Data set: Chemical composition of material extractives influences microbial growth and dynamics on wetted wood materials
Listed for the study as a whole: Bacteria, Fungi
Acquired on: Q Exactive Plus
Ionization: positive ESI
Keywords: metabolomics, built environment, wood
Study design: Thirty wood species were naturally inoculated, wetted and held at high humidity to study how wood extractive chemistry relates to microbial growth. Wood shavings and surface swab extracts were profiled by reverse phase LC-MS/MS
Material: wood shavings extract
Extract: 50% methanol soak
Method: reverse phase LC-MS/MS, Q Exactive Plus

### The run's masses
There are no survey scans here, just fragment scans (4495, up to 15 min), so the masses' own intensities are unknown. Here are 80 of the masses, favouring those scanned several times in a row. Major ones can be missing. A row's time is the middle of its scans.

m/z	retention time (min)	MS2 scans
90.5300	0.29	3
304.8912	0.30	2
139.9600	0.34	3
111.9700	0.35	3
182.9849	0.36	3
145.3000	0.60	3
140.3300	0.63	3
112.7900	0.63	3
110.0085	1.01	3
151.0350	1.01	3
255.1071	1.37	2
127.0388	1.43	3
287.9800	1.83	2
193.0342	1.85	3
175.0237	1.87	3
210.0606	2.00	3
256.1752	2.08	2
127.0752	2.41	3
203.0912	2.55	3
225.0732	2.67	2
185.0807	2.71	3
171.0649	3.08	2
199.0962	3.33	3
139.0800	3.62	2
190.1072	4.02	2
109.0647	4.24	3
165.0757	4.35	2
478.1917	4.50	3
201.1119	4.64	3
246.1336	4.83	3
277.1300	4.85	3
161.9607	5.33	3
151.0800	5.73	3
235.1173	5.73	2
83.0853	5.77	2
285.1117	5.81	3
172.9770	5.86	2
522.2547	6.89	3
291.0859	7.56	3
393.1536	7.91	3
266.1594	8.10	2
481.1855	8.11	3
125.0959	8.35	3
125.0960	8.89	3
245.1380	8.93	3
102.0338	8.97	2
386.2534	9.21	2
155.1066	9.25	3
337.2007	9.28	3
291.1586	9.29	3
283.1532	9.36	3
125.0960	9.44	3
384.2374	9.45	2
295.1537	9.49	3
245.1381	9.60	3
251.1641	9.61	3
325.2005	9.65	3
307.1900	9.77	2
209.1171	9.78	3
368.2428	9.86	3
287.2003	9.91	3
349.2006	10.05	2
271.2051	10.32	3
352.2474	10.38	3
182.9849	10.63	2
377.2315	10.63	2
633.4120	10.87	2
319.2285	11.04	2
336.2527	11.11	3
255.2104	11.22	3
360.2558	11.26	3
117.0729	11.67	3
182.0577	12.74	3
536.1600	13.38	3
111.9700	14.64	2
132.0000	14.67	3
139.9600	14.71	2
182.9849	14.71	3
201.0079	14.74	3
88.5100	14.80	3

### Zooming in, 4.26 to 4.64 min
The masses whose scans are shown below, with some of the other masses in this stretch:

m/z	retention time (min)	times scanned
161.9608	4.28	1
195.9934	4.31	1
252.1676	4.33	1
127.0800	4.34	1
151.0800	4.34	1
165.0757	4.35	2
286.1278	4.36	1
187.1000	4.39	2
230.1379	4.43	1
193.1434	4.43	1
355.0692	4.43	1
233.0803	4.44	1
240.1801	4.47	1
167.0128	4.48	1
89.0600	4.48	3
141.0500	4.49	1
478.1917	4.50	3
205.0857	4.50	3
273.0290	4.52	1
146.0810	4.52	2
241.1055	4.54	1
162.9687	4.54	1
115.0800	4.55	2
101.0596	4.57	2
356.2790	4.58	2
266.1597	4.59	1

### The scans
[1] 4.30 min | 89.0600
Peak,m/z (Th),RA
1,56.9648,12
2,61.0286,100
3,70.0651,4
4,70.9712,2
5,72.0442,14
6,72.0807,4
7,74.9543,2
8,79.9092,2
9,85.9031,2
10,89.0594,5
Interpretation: The ion is C4H9O2+. Possibly formed in the source.

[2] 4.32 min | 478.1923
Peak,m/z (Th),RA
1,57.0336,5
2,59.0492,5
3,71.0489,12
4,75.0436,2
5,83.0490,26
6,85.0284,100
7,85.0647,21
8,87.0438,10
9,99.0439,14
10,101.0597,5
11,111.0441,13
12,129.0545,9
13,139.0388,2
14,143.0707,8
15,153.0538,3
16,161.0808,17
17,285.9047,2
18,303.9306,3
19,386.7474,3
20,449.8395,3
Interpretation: Likely formula C20H28O12 ([M+NH4]+, ion C20H32NO12+). Likely class: Organooxygen compounds.

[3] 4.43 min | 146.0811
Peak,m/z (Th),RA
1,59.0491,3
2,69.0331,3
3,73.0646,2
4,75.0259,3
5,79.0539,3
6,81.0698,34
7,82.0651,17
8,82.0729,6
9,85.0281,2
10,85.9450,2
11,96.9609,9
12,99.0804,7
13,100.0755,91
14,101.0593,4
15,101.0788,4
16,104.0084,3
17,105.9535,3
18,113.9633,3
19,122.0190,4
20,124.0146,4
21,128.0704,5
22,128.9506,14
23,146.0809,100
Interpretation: Likely formula C6H11NO3 ([M+H]+, ion C6H12NO3+). Likely class: Carboxylic acids and derivatives.

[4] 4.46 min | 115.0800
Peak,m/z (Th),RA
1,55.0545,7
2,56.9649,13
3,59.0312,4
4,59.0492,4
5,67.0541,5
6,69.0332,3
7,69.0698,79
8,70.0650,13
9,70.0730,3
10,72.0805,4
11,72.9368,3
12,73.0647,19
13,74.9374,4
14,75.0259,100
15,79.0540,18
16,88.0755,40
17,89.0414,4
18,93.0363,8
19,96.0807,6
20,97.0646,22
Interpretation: No annotation.

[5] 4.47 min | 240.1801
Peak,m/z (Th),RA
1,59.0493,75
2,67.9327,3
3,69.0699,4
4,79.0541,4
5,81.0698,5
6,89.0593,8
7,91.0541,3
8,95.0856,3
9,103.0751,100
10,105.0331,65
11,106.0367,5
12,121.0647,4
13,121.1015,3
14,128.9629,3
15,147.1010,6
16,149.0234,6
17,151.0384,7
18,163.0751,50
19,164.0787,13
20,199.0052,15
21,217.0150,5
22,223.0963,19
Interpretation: Tetraglyme, COCCOCCOCCOCCOC; C10H22O5, [M+NH4]+. No standard was run. Likely class: Organooxygen compounds.
Structure candidates for C10H22O5 [M+NH4]+, most likely first:
Tetraglyme, COCCOCCOCCOCCOC 0.94
something else 0.06

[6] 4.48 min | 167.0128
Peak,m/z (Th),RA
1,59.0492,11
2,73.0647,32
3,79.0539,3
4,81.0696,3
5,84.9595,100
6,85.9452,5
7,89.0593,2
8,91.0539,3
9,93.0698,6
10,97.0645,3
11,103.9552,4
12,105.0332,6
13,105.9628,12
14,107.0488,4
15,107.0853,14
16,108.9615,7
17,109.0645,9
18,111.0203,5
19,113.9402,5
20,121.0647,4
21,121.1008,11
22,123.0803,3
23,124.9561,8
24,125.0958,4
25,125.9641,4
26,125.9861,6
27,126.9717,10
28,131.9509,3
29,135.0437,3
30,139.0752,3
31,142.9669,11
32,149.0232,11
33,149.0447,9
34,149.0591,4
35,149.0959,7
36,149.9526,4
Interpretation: No confident match or formula.

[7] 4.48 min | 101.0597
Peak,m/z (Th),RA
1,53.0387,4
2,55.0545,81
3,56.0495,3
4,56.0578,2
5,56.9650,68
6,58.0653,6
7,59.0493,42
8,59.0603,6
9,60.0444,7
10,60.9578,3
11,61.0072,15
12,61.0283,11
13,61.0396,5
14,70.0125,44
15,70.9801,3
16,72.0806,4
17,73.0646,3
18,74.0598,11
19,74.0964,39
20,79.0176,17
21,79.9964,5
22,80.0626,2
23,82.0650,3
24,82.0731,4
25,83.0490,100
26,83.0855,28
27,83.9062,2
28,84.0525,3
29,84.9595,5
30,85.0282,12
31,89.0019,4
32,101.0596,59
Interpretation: Likely formula C5H8O2 ([M+H]+, ion C5H9O2+).
Structure candidates for C5H8O2 [M+H]+, most likely first:
Acetylacetone, CC(=O)CC(C)=O 0.09
3,3-Dimethylacrylic acid, CC(C)=CC(=O)O 0.06
Glutaraldehyde, O=CCCCC=O 0.05
Gamma-Valerolactone, CC1CCC(=O)O1 0.05
4-Oxopentanal, CC(=O)CCC=O 0.04
something else 0.71

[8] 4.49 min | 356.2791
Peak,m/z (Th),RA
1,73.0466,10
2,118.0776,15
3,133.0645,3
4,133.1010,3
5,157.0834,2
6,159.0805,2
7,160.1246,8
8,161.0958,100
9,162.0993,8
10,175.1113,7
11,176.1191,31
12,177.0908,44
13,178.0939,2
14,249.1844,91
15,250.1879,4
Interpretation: Tentatively 1,4-bis(2-tert-butylperoxypropan-2-yl)benzene, CC(C)(C)OOC(C)(C)c1ccc(C(C)(C)OOC(C)(C)C)cc1 (C20H34O4, [M+NH4]+).
Structure candidates for C20H34O4 [M+NH4]+, most likely first:
1,4-bis(2-tert-butylperoxypropan-2-yl)benzene, CC(C)(C)OOC(C)(C)c1ccc(C(C)(C)OOC(C)(C)C)cc1 0.57
something else 0.43

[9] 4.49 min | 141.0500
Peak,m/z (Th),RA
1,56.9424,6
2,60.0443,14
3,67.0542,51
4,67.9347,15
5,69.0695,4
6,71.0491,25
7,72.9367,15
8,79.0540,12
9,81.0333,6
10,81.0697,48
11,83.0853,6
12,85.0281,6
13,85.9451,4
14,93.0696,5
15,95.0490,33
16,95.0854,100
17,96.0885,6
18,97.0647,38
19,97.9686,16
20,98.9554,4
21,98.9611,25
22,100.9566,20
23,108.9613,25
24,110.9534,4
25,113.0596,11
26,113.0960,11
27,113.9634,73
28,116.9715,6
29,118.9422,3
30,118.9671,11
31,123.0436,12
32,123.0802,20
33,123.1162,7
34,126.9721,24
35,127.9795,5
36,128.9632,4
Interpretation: Low-mass fragments fit 67.0542 C5H7+.

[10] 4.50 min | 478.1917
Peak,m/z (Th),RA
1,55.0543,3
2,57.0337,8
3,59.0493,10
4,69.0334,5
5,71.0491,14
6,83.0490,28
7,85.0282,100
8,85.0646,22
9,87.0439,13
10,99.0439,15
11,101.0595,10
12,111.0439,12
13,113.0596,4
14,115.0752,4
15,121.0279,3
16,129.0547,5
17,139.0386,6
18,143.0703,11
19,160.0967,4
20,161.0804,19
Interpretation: Likely formula C20H28O12 ([M+NH4]+, ion C20H32NO12+). Likely class: Organooxygen compounds.

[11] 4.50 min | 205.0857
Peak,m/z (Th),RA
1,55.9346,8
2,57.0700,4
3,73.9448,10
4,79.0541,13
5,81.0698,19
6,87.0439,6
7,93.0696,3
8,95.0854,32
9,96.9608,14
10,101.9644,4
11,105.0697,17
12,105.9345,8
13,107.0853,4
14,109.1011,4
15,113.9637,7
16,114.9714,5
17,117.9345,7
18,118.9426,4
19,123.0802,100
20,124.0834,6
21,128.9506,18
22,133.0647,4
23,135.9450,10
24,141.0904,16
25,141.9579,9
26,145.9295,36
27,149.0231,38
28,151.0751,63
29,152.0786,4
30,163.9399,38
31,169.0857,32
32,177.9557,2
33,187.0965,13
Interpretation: Tentative composition C12H13O3+.

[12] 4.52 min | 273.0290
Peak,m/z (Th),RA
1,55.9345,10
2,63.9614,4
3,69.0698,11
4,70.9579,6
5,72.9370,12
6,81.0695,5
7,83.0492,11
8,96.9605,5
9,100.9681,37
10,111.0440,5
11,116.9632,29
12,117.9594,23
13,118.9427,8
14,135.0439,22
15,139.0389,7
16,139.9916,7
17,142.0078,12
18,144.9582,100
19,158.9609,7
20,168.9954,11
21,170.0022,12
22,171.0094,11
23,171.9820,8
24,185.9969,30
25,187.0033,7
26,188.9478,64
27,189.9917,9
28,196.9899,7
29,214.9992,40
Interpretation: Low-mass fragments fit 139.0389 C7H7O3+, 111.0440 C6H7O2+, 83.0492 C5H7O+, 69.0698 C5H9+.

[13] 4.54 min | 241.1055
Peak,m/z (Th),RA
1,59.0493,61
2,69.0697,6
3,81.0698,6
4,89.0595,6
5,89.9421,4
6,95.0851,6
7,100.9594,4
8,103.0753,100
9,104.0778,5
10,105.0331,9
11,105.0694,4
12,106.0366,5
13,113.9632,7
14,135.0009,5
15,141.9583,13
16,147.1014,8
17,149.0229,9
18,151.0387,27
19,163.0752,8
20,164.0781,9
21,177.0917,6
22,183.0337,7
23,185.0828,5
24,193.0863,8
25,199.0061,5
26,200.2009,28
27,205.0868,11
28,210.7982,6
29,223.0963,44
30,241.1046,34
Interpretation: Low-mass fragments fit 147.1014 C7H15O3+, 103.0753 C5H11O2+, 89.0595 C4H9O2+, 81.0698 C6H9+, 59.0493 C3H7O+.

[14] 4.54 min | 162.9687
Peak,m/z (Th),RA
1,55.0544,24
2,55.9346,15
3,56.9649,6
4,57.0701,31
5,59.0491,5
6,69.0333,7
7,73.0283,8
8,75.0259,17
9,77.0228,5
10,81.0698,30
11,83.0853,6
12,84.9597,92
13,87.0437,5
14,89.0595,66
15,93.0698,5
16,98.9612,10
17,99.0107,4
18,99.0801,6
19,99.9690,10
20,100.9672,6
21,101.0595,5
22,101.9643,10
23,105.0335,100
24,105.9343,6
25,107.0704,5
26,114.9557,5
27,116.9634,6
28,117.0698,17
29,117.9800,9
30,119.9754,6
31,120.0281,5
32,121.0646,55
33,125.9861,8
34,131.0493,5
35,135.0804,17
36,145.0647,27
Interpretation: Unassigned.

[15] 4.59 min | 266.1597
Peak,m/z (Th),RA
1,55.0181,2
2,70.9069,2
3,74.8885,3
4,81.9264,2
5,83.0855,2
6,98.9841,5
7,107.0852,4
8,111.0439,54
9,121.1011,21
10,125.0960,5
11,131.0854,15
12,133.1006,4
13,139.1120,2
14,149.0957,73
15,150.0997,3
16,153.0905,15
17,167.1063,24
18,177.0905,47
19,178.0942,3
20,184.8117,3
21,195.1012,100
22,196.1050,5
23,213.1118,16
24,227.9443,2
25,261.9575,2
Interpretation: Likely formula C11H20O6 ([M+NH4]+, ion C11H24NO6+).

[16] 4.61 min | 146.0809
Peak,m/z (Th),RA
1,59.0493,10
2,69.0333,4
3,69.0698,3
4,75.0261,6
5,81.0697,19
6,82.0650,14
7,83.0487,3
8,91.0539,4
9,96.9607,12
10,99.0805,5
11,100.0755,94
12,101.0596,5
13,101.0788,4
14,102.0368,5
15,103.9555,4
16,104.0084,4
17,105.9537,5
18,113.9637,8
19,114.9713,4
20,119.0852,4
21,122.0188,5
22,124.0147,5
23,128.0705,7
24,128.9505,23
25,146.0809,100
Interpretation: Likely formula C6H11NO3 ([M+H]+, ion C6H12NO3+). Likely class: Carboxylic acids and derivatives.

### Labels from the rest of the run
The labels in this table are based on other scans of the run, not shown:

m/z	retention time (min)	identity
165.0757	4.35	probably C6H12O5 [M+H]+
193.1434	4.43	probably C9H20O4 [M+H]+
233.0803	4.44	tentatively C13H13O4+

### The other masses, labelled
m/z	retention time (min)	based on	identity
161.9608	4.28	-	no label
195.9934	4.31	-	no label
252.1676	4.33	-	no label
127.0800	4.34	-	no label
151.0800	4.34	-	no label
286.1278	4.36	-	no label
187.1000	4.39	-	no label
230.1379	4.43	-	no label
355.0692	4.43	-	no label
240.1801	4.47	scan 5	Tetraglyme, C10H22O5 [M+NH4]+, usually a lab contaminant
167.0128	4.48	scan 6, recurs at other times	no label (perhaps background, or a peak's tail)
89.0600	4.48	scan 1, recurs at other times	C4H9O2+ (perhaps background, or a peak's tail)
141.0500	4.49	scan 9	no label
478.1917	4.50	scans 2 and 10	probably C20H28O12 [M+NH4]+
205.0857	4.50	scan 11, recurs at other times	tentatively C12H13O3+ (perhaps background, or a peak's tail)
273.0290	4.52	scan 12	no label
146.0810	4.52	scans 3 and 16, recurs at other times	probably C6H11NO3 [M+H]+ (perhaps background, or a peak's tail)
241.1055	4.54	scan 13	no label
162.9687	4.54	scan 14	no label
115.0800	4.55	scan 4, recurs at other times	no label (perhaps background, or a peak's tail)
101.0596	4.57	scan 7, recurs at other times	probably C5H8O2 [M+H]+ (perhaps background, or a peak's tail)
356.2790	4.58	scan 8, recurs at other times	tentatively 1,4-bis(2-tert-butylperoxypropan-2-yl)benzene, C20H34O4 [M+NH4]+, usually a lab contaminant (perhaps background, or a peak's tail)
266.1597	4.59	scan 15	probably C11H20O6 [M+NH4]+